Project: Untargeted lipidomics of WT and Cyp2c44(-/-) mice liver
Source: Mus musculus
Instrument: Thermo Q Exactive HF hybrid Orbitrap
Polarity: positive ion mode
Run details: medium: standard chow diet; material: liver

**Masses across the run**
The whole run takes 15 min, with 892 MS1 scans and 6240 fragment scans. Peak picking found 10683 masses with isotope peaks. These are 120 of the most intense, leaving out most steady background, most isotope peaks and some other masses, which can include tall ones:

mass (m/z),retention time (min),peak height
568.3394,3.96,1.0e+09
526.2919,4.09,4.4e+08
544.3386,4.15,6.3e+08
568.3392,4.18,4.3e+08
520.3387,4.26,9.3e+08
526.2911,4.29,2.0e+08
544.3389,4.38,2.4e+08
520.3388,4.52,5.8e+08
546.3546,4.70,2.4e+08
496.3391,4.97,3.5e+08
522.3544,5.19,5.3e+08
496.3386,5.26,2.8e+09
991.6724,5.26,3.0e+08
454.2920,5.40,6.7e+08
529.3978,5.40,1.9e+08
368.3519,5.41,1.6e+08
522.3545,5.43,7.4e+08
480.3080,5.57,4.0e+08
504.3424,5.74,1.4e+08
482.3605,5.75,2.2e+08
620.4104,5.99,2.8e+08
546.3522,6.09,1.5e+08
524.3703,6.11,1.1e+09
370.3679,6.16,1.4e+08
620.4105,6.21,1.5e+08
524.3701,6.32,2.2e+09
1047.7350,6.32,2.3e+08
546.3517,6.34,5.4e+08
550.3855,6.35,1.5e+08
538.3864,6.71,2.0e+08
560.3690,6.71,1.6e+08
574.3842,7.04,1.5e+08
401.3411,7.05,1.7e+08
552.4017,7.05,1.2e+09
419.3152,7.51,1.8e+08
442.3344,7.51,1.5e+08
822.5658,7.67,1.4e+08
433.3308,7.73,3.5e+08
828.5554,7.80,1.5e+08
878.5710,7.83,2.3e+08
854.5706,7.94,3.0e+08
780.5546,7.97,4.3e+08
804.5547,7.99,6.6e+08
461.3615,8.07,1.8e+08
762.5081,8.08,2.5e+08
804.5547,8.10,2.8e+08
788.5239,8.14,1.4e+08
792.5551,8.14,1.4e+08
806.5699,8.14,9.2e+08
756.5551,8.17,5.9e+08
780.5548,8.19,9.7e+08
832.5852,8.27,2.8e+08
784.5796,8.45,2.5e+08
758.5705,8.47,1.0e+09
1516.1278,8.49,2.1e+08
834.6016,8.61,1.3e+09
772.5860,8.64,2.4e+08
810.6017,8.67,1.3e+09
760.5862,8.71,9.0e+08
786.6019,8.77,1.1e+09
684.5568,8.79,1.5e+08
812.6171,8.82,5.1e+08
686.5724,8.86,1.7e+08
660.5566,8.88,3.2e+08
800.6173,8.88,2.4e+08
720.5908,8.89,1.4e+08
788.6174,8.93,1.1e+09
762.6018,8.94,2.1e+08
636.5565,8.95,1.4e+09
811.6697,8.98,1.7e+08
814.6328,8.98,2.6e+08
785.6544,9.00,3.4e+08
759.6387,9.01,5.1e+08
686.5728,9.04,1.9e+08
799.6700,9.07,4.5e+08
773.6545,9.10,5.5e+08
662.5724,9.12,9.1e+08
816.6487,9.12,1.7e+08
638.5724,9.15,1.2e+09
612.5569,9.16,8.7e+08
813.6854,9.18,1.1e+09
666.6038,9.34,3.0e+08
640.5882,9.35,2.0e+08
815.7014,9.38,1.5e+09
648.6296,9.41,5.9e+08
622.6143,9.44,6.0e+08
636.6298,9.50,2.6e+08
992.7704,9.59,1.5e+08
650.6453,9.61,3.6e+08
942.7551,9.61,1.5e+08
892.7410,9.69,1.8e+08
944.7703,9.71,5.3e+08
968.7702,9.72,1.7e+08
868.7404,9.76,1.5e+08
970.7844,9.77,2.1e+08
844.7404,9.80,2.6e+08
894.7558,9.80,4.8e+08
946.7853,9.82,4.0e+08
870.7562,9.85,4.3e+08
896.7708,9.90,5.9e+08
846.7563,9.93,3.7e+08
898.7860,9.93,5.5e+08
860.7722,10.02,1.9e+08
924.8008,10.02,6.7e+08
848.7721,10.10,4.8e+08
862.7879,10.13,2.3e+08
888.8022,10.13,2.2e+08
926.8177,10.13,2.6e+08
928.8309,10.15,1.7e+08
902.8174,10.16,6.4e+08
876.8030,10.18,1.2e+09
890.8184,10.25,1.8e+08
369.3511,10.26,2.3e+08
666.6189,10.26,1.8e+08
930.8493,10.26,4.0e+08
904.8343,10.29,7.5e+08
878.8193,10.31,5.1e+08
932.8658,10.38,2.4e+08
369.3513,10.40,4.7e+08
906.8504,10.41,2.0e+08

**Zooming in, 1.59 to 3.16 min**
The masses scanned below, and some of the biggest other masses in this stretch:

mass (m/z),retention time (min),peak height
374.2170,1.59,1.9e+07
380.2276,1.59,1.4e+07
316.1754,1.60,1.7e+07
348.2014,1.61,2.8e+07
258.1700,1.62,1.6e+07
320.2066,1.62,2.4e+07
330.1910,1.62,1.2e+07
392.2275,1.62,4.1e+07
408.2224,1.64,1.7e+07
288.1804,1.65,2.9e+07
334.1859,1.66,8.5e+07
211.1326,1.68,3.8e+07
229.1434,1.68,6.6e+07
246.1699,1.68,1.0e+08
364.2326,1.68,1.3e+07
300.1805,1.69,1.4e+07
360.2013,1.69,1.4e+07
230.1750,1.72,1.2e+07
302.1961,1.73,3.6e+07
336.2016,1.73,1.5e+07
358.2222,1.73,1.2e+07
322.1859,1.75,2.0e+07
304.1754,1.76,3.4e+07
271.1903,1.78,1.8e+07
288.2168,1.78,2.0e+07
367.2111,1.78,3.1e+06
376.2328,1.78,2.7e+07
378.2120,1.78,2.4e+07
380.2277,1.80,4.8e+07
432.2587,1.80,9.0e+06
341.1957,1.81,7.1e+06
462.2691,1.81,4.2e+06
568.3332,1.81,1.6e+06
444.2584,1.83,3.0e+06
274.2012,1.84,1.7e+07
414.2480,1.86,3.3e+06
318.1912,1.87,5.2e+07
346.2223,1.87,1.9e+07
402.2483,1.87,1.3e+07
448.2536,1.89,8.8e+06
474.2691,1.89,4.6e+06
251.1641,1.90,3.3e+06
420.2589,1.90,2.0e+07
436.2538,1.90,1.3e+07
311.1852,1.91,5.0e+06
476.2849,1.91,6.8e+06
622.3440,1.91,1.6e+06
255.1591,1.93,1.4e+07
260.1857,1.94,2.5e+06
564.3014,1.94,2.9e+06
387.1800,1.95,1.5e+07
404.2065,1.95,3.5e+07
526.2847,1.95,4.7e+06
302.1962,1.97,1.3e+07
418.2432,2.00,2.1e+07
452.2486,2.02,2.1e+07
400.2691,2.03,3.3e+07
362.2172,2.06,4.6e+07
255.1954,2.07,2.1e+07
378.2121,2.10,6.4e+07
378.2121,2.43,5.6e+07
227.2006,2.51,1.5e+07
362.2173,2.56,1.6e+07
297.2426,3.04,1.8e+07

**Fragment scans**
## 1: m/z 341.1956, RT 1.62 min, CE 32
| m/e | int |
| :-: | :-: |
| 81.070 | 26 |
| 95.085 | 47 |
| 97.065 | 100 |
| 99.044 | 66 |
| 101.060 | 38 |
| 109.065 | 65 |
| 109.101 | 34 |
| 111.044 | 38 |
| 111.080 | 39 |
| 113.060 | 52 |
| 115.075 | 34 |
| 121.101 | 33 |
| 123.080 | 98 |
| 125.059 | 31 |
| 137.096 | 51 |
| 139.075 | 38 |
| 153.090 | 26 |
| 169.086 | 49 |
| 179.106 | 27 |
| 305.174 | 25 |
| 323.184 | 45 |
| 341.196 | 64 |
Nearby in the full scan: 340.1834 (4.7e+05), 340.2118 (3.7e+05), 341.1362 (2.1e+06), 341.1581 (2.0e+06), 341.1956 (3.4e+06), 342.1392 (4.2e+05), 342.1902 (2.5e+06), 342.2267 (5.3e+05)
Ion formula probably C18H29O6+. The spectrum may be mixed.
Assigned peaks:
341.196: precursor
323.184: C18H27O5+ (loss of H2O)
305.174: C18H25O4+ (loss of 2 H2O)
179.106: C11H15O2+
169.086: C9H13O3+
153.090: C9H13O2+
139.075: C8H11O2+
137.096: C9H13O+
125.059: C7H9O2+
115.075: C6H11O2+
113.060: C6H9O2+
111.080: C7H11O+
111.044: C6H7O2+
109.101: C8H13+
109.065: C7H9O+
101.060: C5H9O2+
99.044: C5H7O2+
97.065: C6H9O+
95.085: C7H11+
81.070: C6H9+

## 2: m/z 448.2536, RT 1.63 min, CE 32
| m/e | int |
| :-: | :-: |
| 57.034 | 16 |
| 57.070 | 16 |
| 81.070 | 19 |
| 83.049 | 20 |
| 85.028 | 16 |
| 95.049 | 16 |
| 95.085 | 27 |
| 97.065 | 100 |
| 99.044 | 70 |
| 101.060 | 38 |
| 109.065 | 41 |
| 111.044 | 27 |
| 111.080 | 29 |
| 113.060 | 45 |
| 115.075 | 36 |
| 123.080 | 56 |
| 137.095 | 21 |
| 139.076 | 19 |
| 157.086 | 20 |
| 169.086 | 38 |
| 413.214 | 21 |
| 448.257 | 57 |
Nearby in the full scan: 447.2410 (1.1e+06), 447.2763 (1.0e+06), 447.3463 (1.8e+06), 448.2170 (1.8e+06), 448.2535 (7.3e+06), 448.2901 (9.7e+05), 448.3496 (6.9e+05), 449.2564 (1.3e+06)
Neutral losses: H2O + NH3 to 413.214. Formula candidates: C21H38NO9+, score 0.77. If right, neutral C21H34O9, [M+NH4]+. Under C21H38NO9+: fragment formulas: 413.214 C21H33O8+, 169.086 C9H13O3+, 157.086 C8H13O3+, 139.076 C8H11O2+, 137.095 C9H13O+, 115.075 C6H11O2+, 113.060 C6H9O2+, 111.080 C7H11O+, 111.044 C6H7O2+, 109.065 C7H9O+, 101.060 C5H9O2+, 99.044 C5H7O2+, 97.065 C6H9O+, 95.085 C7H11+, 95.049 C6H7O+, 85.028 C4H5O2+, 83.049 C5H7O+, 81.070 C6H9+, 57.070 C4H9+, 57.034 C3H5O+. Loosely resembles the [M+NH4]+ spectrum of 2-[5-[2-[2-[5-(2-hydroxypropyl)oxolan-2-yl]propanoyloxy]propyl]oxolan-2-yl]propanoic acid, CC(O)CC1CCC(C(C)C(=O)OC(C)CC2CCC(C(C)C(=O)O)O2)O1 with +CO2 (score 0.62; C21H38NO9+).

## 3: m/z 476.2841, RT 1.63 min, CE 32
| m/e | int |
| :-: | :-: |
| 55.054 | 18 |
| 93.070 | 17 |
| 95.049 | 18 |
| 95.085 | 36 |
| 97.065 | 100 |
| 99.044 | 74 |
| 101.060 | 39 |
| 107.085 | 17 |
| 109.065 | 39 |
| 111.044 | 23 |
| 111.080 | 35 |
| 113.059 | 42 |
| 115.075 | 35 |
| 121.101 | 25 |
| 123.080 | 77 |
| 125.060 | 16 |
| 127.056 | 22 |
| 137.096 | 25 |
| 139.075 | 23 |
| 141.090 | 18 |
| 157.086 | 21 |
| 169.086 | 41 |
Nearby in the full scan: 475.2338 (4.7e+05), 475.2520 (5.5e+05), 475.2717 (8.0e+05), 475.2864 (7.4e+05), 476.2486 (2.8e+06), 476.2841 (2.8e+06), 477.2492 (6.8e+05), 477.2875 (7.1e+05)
Ion formula probably C23H42NO9+. The spectrum may be mixed.
Assigned peaks:
169.086: C9H13O3+
157.086: C8H13O3+
141.090: C8H13O2+
139.075: C8H11O2+
137.096: C9H13O+
125.060: C7H9O2+
115.075: C6H11O2+
113.059: C6H9O2+
111.080: C7H11O+
111.044: C6H7O2+
109.065: C7H9O+
107.085: C8H11+
101.060: C5H9O2+
99.044: C5H7O2+
97.065: C6H9O+
95.085: C7H11+
95.049: C6H7O+
93.070: C7H9+
55.054: C4H7+

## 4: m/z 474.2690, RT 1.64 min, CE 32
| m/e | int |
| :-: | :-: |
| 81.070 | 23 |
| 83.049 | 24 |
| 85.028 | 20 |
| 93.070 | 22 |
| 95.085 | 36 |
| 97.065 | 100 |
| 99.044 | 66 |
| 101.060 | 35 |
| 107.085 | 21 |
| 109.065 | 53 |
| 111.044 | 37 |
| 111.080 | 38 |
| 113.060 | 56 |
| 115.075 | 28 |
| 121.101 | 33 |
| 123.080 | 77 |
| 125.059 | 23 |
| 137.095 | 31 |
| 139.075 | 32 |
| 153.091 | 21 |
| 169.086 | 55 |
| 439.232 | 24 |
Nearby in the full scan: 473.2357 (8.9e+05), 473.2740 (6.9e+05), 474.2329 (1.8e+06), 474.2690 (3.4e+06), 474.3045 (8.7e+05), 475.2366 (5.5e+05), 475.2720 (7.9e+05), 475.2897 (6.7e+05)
Ion formula probably C21H41NNaO9+. This ion alone may not settle the call.
Assigned peaks:
169.086: C9H13O3+
153.091: C9H13O2+
139.075: C8H11O2+
137.095: C9H13O+
125.059: C7H9O2+
115.075: C6H11O2+
113.060: C6H9O2+
111.080: C7H11O+
111.044: C6H7O2+
109.065: C7H9O+
107.085: C8H11+
101.060: C5H9O2+
99.044: C5H7O2+
97.065: C6H9O+
95.085: C7H11+
93.070: C7H9+
85.028: C4H5O2+
83.049: C5H7O+
81.070: C6H9+

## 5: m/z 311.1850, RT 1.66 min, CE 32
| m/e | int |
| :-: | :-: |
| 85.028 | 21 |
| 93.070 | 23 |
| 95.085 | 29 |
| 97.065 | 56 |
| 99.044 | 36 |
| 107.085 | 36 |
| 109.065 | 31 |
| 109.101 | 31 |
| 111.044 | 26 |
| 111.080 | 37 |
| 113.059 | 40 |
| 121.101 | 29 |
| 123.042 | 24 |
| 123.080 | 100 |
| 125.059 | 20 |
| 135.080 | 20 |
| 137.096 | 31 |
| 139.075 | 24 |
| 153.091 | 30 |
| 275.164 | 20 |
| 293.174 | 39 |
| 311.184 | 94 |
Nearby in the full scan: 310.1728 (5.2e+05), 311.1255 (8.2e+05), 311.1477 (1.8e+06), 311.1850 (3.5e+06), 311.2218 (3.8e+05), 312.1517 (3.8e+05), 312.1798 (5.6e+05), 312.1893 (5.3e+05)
Ion formula probably C13H28KN4O2+. This ion alone may not settle the call.
Assigned peaks:
311.184: precursor
293.174: C13H26KN4O+ (loss of H2O)
275.164: C13H24KN4+ (loss of 2 H2O)
153.091: C9H13O2+
139.075: C8H11O2+
137.096: C9H13O+
135.080: C9H11O+
125.059: C7H9O2+
113.059: C6H9O2+
111.080: C7H11O+
111.044: C6H7O2+
109.101: C8H13+
109.065: C7H9O+
107.085: C8H11+
99.044: C5H7O2+
97.065: C6H9O+
95.085: C7H11+
93.070: C7H9+
85.028: C4H5O2+

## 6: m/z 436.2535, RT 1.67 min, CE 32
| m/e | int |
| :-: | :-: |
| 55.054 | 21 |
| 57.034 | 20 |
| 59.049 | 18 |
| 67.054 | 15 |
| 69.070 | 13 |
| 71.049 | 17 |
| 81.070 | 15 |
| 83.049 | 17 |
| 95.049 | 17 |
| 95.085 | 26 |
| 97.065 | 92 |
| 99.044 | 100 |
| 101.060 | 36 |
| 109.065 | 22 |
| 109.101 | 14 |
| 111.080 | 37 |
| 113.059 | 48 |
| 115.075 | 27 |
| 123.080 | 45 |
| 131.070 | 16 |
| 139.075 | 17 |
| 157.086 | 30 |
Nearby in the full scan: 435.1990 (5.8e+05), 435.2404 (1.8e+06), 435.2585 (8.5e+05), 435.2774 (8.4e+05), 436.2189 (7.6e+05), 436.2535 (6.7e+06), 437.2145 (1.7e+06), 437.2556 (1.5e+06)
Ion C20H38NO9+, likely [M+NH4]+ of C20H34O9; structure open.
Assigned peaks:
157.086: C8H13O3+
139.075: C8H11O2+
131.070: C6H11O3+
115.075: C6H11O2+
113.059: C6H9O2+
111.080: C7H11O+
109.101: C8H13+
109.065: C7H9O+
101.060: C5H9O2+
99.044: C5H7O2+
97.065: C6H9O+
95.085: C7H11+
95.049: C6H7O+
83.049: C5H7O+
81.070: C6H9+
71.049: C4H7O+
69.070: C5H9+
67.054: C5H7+
59.049: C3H7O+
57.034: C3H5O+
55.054: C4H7+

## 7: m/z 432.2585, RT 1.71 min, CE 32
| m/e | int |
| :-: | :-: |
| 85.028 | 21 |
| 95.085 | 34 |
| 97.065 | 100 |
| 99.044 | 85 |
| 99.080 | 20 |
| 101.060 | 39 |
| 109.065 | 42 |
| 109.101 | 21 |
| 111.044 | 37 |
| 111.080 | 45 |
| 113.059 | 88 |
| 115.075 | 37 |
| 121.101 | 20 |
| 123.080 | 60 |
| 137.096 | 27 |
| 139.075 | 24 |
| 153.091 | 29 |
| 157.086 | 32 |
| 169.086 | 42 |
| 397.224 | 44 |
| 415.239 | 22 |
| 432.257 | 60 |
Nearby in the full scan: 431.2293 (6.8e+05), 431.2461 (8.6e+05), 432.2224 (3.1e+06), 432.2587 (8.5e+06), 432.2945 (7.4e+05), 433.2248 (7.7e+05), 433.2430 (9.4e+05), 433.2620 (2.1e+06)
Ion C21H38NO8+, likely [M+NH4]+ of C21H34O8; structure open.
Assigned peaks:
432.257: precursor
169.086: C9H13O3+
157.086: C8H13O3+
153.091: C9H13O2+
139.075: C8H11O2+
137.096: C9H13O+
115.075: C6H11O2+
113.059: C6H9O2+
111.080: C7H11O+
111.044: C6H7O2+
109.101: C8H13+
109.065: C7H9O+
101.060: C5H9O2+
99.080: C6H11O+
99.044: C5H7O2+
97.065: C6H9O+
95.085: C7H11+
85.028: C4H5O2+

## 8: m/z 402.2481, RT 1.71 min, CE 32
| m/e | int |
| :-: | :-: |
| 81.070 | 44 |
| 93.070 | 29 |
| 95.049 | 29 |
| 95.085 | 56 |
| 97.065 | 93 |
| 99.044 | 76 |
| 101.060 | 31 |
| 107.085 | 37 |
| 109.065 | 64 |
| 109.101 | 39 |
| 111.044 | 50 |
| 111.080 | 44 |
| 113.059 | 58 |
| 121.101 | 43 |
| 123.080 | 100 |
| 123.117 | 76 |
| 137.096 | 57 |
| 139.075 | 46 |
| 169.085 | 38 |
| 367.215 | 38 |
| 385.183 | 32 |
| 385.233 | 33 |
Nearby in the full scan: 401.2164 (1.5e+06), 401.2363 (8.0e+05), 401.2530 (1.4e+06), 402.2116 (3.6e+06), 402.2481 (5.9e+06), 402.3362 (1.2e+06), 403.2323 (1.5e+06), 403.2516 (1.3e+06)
Ion formula probably C20H36NO7+.
Assigned peaks:
169.085: C9H13O3+
139.075: C8H11O2+
137.096: C9H13O+
113.059: C6H9O2+
111.080: C7H11O+
111.044: C6H7O2+
109.101: C8H13+
109.065: C7H9O+
107.085: C8H11+
101.060: C5H9O2+
99.044: C5H7O2+
97.065: C6H9O+
95.085: C7H11+
95.049: C6H7O+
93.070: C7H9+
81.070: C6H9+

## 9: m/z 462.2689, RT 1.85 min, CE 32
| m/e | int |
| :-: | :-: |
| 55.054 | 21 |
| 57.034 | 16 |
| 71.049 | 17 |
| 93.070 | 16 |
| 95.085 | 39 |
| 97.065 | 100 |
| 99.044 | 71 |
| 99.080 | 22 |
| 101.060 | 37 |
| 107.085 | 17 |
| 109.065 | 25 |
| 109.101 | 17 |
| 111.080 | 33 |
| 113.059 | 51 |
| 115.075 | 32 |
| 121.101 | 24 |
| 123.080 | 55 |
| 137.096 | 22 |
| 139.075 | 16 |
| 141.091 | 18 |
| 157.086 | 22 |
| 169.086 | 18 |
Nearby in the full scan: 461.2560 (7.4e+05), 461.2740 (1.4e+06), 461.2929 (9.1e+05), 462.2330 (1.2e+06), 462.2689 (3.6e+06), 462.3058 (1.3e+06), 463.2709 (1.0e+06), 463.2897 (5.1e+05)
Formula candidates: C22H40NO9+, score 0.71; C26H40NO4S+, score 0.09. If right, neutral C22H36O9, [M+NH4]+. Under C22H40NO9+: assigned product ions: 169.086 C9H13O3+, 157.086 C8H13O3+, 141.091 C8H13O2+, 139.075 C8H11O2+, 137.096 C9H13O+, 115.075 C6H11O2+, 113.059 C6H9O2+, 111.080 C7H11O+, 109.101 C8H13+, 109.065 C7H9O+, 107.085 C8H11+, 101.060 C5H9O2+, 99.080 C6H11O+, 99.044 C5H7O2+, 97.065 C6H9O+, 95.085 C7H11+, 93.070 C7H9+, 71.049 C4H7O+, 57.034 C3H5O+, 55.054 C4H7+. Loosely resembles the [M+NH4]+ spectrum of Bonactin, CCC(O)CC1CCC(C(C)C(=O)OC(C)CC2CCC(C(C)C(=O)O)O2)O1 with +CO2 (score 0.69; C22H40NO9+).

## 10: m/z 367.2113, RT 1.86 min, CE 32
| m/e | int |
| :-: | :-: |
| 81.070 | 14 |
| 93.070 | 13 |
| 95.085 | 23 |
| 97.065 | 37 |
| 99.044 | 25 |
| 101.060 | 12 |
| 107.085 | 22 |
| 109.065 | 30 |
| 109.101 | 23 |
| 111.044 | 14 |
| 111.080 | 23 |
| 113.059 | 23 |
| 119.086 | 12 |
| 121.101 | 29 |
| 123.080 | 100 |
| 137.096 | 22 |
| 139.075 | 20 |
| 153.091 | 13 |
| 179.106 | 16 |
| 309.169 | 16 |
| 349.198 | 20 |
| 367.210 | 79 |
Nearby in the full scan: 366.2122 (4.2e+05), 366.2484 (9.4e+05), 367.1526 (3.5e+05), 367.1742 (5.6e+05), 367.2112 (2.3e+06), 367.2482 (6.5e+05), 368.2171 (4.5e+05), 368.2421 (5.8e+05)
Ion formula probably C20H31O6+.
Assigned peaks:
367.210: precursor
309.169: C17H25O5+ (loss of C3H6O)
179.106: C11H15O2+
153.091: C9H13O2+
139.075: C8H11O2+
137.096: C9H13O+
119.086: C9H11+
113.059: C6H9O2+
111.080: C7H11O+
111.044: C6H7O2+
109.101: C8H13+
109.065: C7H9O+
107.085: C8H11+
101.060: C5H9O2+
99.044: C5H7O2+
97.065: C6H9O+
95.085: C7H11+
93.070: C7H9+
81.070: C6H9+

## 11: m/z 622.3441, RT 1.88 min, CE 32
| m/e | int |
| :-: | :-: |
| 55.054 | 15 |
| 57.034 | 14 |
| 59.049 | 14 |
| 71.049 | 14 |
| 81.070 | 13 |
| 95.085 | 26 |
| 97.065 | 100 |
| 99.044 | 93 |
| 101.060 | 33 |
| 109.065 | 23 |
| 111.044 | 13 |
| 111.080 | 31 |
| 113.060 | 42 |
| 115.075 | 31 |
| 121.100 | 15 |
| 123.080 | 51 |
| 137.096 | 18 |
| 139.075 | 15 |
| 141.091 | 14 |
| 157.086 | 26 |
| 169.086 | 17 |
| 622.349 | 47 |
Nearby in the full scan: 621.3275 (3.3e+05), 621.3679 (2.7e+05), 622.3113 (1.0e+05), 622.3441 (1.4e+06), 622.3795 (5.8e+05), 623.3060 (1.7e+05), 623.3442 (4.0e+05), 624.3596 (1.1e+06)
Ion formula probably C29H52NO13+.
Assigned peaks:
622.349: precursor
169.086: C9H13O3+
157.086: C8H13O3+
141.091: C8H13O2+
139.075: C8H11O2+
137.096: C9H13O+
115.075: C6H11O2+
113.060: C6H9O2+
111.080: C7H11O+
111.044: C6H7O2+
109.065: C7H9O+
101.060: C5H9O2+
99.044: C5H7O2+
97.065: C6H9O+
95.085: C7H11+
81.070: C6H9+
71.049: C4H7O+
59.049: C3H7O+
57.034: C3H5O+
55.054: C4H7+

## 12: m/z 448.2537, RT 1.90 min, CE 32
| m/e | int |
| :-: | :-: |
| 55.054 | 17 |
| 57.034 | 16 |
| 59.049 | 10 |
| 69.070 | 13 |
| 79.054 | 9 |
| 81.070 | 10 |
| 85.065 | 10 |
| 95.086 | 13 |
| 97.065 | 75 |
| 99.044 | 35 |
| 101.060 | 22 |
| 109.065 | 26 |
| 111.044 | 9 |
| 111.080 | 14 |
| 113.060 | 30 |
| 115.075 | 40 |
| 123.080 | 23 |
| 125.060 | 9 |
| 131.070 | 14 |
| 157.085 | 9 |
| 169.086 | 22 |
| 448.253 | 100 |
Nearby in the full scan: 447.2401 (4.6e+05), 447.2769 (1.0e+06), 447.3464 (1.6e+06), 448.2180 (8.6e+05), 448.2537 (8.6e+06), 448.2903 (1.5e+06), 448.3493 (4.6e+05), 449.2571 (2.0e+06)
Ion formula probably C21H38NO9+. This ion alone may not settle the call.
Assigned peaks:
448.253: precursor
169.086: C9H13O3+
157.085: C8H13O3+
131.070: C6H11O3+
125.060: C7H9O2+
115.075: C6H11O2+
113.060: C6H9O2+
111.080: C7H11O+
111.044: C6H7O2+
109.065: C7H9O+
101.060: C5H9O2+
99.044: C5H7O2+
97.065: C6H9O+
95.086: C7H11+
85.065: C5H9O+
81.070: C6H9+
79.054: C6H7+
69.070: C5H9+
59.049: C3H7O+
57.034: C3H5O+
55.054: C4H7+

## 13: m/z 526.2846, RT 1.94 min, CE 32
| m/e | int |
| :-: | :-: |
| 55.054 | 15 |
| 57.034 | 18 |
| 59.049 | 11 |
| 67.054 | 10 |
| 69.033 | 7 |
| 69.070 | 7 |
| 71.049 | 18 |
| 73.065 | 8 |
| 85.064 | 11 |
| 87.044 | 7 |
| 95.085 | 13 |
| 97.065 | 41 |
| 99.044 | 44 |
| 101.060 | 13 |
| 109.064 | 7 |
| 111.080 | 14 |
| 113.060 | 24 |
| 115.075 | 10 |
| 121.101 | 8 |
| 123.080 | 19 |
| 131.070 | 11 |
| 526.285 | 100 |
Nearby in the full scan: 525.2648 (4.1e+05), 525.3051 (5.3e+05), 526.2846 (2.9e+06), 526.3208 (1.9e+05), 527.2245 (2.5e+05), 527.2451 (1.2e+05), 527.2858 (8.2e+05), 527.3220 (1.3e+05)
Ion formula probably C23H44NO12+.
Assigned peaks:
526.285: precursor
131.070: C6H11O3+
115.075: C6H11O2+
113.060: C6H9O2+
111.080: C7H11O+
109.064: C7H9O+
101.060: C5H9O2+
99.044: C5H7O2+
97.065: C6H9O+
95.085: C7H11+
87.044: C4H7O2+
85.064: C5H9O+
73.065: C4H9O+
71.049: C4H7O+
69.070: C5H9+
69.033: C4H5O+
67.054: C5H7+
59.049: C3H7O+
57.034: C3H5O+
55.054: C4H7+

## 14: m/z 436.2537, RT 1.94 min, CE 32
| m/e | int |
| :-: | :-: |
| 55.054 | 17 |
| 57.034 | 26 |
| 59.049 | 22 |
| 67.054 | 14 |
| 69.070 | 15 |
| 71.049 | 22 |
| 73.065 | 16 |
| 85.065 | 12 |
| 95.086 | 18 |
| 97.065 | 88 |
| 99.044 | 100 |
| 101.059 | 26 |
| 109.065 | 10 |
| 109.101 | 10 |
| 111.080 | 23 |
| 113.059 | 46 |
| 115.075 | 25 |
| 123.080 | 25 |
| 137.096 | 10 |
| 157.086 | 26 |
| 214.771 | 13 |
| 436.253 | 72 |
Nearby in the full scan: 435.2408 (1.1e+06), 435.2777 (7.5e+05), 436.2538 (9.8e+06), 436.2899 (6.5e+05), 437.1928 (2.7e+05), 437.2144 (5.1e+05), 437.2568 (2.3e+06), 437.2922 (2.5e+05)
Ion C20H38NO9+, likely [M+NH4]+ of C20H34O9; structure open.
Assigned peaks:
436.253: precursor
157.086: C8H13O3+
137.096: C9H13O+
115.075: C6H11O2+
113.059: C6H9O2+
111.080: C7H11O+
109.101: C8H13+
109.065: C7H9O+
101.059: C5H9O2+
99.044: C5H7O2+
97.065: C6H9O+
95.086: C7H11+
85.065: C5H9O+
73.065: C4H9O+
71.049: C4H7O+
69.070: C5H9+
67.054: C5H7+
59.049: C3H7O+
57.034: C3H5O+
55.054: C4H7+

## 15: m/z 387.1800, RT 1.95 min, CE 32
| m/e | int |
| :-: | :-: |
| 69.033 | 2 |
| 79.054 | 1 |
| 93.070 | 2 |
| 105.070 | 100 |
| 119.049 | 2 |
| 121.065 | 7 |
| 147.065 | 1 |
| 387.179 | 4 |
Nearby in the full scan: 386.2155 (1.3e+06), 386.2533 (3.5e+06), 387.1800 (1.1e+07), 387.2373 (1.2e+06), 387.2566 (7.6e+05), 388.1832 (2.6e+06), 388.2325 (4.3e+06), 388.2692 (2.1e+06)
Tentatively Cc1ccc(C2OC3COC(c4ccc(C)cc4)OC3C(C(O)CO)O2)cc1 (C22H26O6, [M+H]+).
Assigned peaks:
387.179: precursor
121.065: C8H9O+
105.070: C8H9+
Ranked candidates for C22H26O6 [M+H]+:
Cc1ccc(C2OC3COC(c4ccc(C)cc4)OC3C(C(O)CO)O2)cc1, p=51%
Cc1ccc(C2OCC(C3OC(c4ccc(C)cc4)OC3C(O)CO)O2)cc1, p=5%
Cc1ccc(C2OCC(C(O)C(O)C3COC(c4ccc(C)cc4)O3)O2)cc1, p=4%
something else, p=40%

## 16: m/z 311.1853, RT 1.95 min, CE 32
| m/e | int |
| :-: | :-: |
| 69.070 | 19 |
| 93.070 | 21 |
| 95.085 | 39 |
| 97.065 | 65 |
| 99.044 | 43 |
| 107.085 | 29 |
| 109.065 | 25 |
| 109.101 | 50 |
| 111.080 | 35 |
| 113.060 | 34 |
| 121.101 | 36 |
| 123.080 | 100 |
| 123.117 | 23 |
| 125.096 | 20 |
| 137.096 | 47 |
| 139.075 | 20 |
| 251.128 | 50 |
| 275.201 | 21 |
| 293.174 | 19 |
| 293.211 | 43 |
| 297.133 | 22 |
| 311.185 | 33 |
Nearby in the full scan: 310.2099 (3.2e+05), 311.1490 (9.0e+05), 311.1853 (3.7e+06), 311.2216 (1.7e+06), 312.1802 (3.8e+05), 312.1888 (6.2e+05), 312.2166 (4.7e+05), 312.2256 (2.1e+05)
Ion formula probably C17H27O5+. A better scan would help confirm this.
Assigned peaks:
311.185: precursor
293.174: C17H25O4+ (loss of H2O)
251.128: C14H19O4+ (loss of C3H8O)
139.075: C8H11O2+
137.096: C9H13O+
125.096: C8H13O+
113.060: C6H9O2+
111.080: C7H11O+
109.101: C8H13+
109.065: C7H9O+
107.085: C8H11+
99.044: C5H7O2+
97.065: C6H9O+
95.085: C7H11+
93.070: C7H9+
69.070: C5H9+

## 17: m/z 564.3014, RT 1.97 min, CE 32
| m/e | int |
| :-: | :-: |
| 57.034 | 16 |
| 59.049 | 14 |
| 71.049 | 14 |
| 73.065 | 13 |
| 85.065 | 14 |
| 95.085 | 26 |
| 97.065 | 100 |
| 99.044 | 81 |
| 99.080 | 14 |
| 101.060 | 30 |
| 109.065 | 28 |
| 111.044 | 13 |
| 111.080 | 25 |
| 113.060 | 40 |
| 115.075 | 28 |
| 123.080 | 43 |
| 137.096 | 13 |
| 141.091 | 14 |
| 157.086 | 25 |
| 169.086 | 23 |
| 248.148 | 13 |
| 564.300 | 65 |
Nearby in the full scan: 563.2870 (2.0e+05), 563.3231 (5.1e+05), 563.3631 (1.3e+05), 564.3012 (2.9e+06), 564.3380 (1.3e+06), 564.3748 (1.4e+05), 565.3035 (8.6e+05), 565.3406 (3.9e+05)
Formula candidates: C26H46NO12+, score 0.52. Under C26H46NO12+: assigned ions: 248.148 C11H22NO5+, 169.086 C9H13O3+, 157.086 C8H13O3+, 141.091 C8H13O2+, 137.096 C9H13O+, 115.075 C6H11O2+, 113.060 C6H9O2+, 111.080 C7H11O+, 111.044 C6H7O2+, 109.065 C7H9O+, 101.060 C5H9O2+, 99.080 C6H11O+, 99.044 C5H7O2+, 97.065 C6H9O+, 95.085 C7H11+, 85.065 C5H9O+, 73.065 C4H9O+, 71.049 C4H7O+, 59.049 C3H7O+, 57.034 C3H5O+.

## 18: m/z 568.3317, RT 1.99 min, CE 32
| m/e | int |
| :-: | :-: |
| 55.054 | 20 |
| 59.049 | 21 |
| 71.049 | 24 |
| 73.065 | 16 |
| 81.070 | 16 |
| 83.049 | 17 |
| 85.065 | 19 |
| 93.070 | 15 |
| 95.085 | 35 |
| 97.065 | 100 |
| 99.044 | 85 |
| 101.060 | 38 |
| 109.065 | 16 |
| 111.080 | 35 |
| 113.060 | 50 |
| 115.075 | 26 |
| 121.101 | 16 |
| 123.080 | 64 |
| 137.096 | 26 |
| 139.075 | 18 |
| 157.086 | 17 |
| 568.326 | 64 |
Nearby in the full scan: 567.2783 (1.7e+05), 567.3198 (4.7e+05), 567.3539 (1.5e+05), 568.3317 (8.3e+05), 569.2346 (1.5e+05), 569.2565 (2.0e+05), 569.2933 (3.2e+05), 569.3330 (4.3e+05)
Low-mass fragments fit 157.086 C8H13O3+, 109.065 C7H9O+, 95.085 C7H11+, 93.070 C7H9+, 81.070 C6H9+, 59.049 C3H7O+, 55.054 C4H7+. Formula candidates: C26H50NO12+, score 0.32. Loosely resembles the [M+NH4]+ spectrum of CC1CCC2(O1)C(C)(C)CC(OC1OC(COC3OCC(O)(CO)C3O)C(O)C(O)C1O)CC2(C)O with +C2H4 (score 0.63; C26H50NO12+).

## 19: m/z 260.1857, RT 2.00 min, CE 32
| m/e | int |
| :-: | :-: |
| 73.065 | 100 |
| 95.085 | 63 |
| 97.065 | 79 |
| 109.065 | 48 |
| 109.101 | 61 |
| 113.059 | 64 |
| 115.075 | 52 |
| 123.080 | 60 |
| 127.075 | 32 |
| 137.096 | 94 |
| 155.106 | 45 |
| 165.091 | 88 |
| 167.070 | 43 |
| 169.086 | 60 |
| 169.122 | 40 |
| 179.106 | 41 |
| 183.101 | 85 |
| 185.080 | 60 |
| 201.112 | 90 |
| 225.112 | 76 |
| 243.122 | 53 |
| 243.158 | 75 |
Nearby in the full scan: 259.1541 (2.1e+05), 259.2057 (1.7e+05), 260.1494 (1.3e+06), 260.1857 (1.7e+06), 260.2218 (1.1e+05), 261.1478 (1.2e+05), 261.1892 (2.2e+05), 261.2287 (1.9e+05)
Ion C13H26NO4+, likely [M+NH4]+ of C13H22O4; structure open.
Assigned peaks:
243.158: C13H23O4+ (loss of NH3)
201.112: C10H17O4+ (loss of C3H9N)
183.101: C10H15O3+
179.106: C11H15O2+
169.122: C10H17O2+ (loss of C3H9NO2)
165.091: C10H13O2+
155.106: C9H15O2+
137.096: C9H13O+
127.075: C7H11O2+
115.075: C6H11O2+
113.059: C6H9O2+
109.101: C8H13+
109.065: C7H9O+
97.065: C6H9O+
95.085: C7H11+
73.065: C4H9O+

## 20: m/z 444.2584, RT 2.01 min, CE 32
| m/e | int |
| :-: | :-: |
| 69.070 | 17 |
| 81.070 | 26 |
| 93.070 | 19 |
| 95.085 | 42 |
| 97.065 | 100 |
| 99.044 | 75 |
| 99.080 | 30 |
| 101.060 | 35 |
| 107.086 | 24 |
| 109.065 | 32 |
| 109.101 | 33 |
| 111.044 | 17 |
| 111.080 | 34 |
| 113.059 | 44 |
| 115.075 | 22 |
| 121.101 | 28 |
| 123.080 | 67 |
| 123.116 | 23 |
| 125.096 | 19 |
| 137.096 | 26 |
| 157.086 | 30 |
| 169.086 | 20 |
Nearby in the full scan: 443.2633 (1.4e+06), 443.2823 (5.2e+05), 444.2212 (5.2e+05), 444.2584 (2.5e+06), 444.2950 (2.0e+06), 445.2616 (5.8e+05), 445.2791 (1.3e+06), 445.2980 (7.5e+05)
Ion formula probably C20H39NNaO8+. This ion alone may not settle the call. The spectrum may be mixed.
Assigned peaks:
169.086: C9H13O3+
157.086: C8H13O3+
137.096: C9H13O+
125.096: C8H13O+
115.075: C6H11O2+
113.059: C6H9O2+
111.080: C7H11O+
111.044: C6H7O2+
109.101: C8H13+
109.065: C7H9O+
107.086: C8H11+
101.060: C5H9O2+
99.080: C6H11O+
99.044: C5H7O2+
97.065: C6H9O+
95.085: C7H11+
93.070: C7H9+
81.070: C6H9+
69.070: C5H9+

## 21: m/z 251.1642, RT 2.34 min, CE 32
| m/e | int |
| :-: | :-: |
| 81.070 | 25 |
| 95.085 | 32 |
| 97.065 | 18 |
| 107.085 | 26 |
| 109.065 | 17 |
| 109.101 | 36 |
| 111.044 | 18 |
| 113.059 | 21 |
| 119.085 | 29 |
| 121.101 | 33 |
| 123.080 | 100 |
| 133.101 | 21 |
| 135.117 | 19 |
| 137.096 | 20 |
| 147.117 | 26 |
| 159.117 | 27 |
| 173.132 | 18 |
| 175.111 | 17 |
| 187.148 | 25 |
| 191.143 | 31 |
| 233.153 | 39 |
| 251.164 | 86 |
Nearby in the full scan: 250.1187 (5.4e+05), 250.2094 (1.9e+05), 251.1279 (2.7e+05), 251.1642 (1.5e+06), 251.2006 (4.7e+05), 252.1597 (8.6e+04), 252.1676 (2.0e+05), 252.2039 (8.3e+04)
Level 3: related to the [M+H-H2O]+ ion of 5-hydroxyculmorin, CC1(C)C(O)CCC2(C)C3C(O)CC2(C)C(O)C31, with +O -H2 (+13.9793 Da). Ion formula C15H23O3+. Likely change: CH2 oxidized to a carbonyl. The formula is firmer than the structure.
Assigned peaks:
251.164: precursor
233.153: C15H21O2+ (loss of H2O)
191.143: C13H19O+ (loss of C2H4O2)
175.111: C12H15O+ (loss of C3H8O2)
173.132: C13H17+ (loss of C2H6O3)
159.117: C12H15+ (loss of C3H8O3)
147.117: C11H15+
137.096: C9H13O+
135.117: C10H15+
133.101: C10H13+
119.085: C9H11+
113.059: C6H9O2+
111.044: C6H7O2+
109.101: C8H13+
109.065: C7H9O+
107.085: C8H11+
97.065: C6H9O+
95.085: C7H11+
81.070: C6H9+

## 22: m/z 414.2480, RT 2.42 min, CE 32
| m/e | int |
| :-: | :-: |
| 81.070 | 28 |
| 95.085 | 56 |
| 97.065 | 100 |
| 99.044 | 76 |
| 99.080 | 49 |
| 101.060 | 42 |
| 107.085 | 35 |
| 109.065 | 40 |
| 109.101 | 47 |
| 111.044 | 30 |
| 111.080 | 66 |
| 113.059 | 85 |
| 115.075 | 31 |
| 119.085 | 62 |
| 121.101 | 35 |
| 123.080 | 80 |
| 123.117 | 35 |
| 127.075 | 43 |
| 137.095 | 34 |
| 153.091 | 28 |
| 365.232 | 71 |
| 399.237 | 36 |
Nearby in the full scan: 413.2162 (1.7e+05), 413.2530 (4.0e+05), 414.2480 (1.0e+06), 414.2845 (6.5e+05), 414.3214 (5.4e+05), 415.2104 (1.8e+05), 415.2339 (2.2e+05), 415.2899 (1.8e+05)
Ion formula probably C21H36NO7+. The spectrum may be mixed.
Assigned peaks:
153.091: C9H13O2+
137.095: C9H13O+
127.075: C7H11O2+
119.085: C9H11+
115.075: C6H11O2+
113.059: C6H9O2+
111.080: C7H11O+
111.044: C6H7O2+
109.101: C8H13+
109.065: C7H9O+
107.085: C8H11+
101.060: C5H9O2+
99.080: C6H11O+
99.044: C5H7O2+
97.065: C6H9O+
95.085: C7H11+
81.070: C6H9+

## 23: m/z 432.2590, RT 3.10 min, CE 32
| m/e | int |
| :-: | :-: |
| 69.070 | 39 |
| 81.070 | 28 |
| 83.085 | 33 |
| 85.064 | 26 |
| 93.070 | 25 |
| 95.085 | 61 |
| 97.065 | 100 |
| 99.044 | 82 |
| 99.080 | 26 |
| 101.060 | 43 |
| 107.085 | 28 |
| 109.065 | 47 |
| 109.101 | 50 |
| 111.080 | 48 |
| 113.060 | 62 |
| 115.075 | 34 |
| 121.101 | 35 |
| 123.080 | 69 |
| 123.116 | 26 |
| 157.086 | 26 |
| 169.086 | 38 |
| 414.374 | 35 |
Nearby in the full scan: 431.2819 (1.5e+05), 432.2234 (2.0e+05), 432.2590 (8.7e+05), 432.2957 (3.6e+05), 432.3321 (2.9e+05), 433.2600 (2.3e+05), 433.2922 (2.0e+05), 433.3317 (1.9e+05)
Ion formula probably C21H38NO8+.
Assigned peaks:
169.086: C9H13O3+
157.086: C8H13O3+
115.075: C6H11O2+
113.060: C6H9O2+
111.080: C7H11O+
109.101: C8H13+
109.065: C7H9O+
107.085: C8H11+
101.060: C5H9O2+
99.080: C6H11O+
99.044: C5H7O2+
97.065: C6H9O+
95.085: C7H11+
93.070: C7H9+
85.064: C5H9O+
83.085: C6H11+
81.070: C6H9+
69.070: C5H9+

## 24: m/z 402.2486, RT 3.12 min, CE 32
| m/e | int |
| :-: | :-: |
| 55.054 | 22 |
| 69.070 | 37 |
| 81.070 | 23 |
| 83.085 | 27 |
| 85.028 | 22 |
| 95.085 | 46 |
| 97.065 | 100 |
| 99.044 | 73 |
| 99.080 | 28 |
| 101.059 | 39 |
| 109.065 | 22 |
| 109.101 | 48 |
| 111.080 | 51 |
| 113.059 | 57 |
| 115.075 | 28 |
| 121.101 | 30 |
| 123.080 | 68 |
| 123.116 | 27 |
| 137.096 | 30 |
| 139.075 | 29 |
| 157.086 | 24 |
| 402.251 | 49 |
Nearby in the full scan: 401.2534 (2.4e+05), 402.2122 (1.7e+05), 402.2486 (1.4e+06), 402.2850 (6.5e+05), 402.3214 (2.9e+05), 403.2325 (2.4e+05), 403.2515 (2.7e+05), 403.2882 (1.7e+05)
Ion formula probably C20H36NO7+.
Assigned peaks:
402.251: precursor
157.086: C8H13O3+
139.075: C8H11O2+
137.096: C9H13O+
115.075: C6H11O2+
113.059: C6H9O2+
111.080: C7H11O+
109.101: C8H13+
109.065: C7H9O+
101.059: C5H9O2+
99.080: C6H11O+
99.044: C5H7O2+
97.065: C6H9O+
95.085: C7H11+
85.028: C4H5O2+
83.085: C6H11+
81.070: C6H9+
69.070: C5H9+
55.054: C4H7+

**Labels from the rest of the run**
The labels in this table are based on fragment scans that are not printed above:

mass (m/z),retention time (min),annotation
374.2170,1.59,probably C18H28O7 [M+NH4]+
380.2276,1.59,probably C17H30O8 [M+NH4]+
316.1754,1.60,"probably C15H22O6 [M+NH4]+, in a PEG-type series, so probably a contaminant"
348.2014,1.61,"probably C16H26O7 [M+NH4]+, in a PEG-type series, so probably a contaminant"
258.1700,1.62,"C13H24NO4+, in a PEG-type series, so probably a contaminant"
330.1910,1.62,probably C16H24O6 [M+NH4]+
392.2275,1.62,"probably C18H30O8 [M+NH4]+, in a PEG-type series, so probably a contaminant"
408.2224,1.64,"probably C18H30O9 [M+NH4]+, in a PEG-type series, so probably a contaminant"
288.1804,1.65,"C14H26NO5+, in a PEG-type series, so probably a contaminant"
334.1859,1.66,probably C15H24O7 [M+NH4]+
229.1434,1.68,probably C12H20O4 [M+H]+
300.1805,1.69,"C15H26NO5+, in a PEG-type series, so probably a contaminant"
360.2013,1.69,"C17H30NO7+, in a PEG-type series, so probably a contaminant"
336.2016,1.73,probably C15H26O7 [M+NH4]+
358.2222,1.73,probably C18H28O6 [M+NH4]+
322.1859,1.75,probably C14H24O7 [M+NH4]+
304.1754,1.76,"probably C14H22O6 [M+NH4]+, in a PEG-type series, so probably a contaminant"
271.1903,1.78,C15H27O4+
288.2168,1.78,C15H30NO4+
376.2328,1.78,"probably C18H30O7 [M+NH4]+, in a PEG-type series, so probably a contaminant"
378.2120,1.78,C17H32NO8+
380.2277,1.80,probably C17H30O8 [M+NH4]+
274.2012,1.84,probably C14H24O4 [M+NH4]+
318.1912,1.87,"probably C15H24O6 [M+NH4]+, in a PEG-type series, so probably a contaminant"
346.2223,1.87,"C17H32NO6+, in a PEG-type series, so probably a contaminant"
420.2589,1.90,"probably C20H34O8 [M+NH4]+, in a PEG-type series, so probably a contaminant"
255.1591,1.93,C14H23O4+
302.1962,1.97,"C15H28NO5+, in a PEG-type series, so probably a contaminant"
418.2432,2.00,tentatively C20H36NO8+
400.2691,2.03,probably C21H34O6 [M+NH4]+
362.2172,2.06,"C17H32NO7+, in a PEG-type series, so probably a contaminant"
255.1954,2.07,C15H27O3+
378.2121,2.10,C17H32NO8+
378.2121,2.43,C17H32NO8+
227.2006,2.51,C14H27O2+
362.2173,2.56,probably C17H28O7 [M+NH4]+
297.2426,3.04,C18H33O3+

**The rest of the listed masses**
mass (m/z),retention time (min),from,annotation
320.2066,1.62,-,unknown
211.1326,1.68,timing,probably [M+H-H2O]+ of the molecule that gives 229.1434 (C12H20O4)
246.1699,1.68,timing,probably [M+NH4]+ of the molecule that gives 229.1434 (C12H20O4)
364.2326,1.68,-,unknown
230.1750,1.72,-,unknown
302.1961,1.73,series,"probably a PEG-type polymer or detergent, one of a series with steps of C2H4O"
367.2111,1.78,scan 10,tentatively C20H31O6+
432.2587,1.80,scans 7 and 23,"probably C21H34O8 [M+NH4]+, in a PEG-type series, so probably a contaminant"
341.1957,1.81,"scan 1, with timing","probably [M+H-H2O]+ of the molecule that gives 376.2328 (C18H30O7), in a PEG-type series, so probably a contaminant"
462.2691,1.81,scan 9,unknown
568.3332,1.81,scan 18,unknown
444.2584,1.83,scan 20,tentatively C20H39NNaO8+ (the spectrum may be mixed)
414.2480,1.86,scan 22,tentatively C21H36NO7+ (the spectrum may be mixed)
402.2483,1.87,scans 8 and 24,tentatively C20H36NO7+
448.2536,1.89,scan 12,"tentatively C21H38NO9+, in a PEG-type series, so probably a contaminant"
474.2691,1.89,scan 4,tentatively C21H41NNaO9+
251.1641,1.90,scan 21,C15H23O3+
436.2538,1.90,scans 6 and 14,"probably C20H34O9 [M+NH4]+, in a PEG-type series, so probably a contaminant"
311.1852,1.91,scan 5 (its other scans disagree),tentatively C13H28KN4O2+
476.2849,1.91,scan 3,"tentatively C23H42NO9+ (the spectrum may be mixed), in a PEG-type series, so probably a contaminant"
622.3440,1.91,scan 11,tentatively C29H52NO13+
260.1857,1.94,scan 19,probably C13H22O4 [M+NH4]+
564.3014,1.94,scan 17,unknown
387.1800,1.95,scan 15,"tentatively Cc1ccc(C2OC3COC(c4ccc(C)cc4)OC3C(C(O)CO)O2)cc1, C22H26O6 [M+H]+"
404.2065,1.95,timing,probably [M+NH4]+ of the molecule that gives 387.1800 (C22H26O6)
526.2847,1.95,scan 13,tentatively C23H44NO12+
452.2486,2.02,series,"probably a PEG-type polymer or detergent, one of a series with steps of C2H4O"

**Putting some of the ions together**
- At 1.68 min, 3 masses probably come from one molecule, C12H20O4: 229.1434 [M+H]+, 246.1699 [M+NH4]+ and 211.1326 [M+H-H2O]+.
- At 1.78 min, 2 masses probably come from one molecule, C18H30O7, in a PEG-type series, so probably a contaminant: 376.2328 [M+NH4]+ and 341.1957 [M+H-H2O]+.
- At 1.95 min, 2 masses probably come from one molecule, tentatively Cc1ccc(C2OC3COC(c4ccc(C)cc4)OC3C(C(O)CO)O2)cc1 (C22H26O6): 387.1800 [M+H]+ and 404.2065 [M+NH4]+.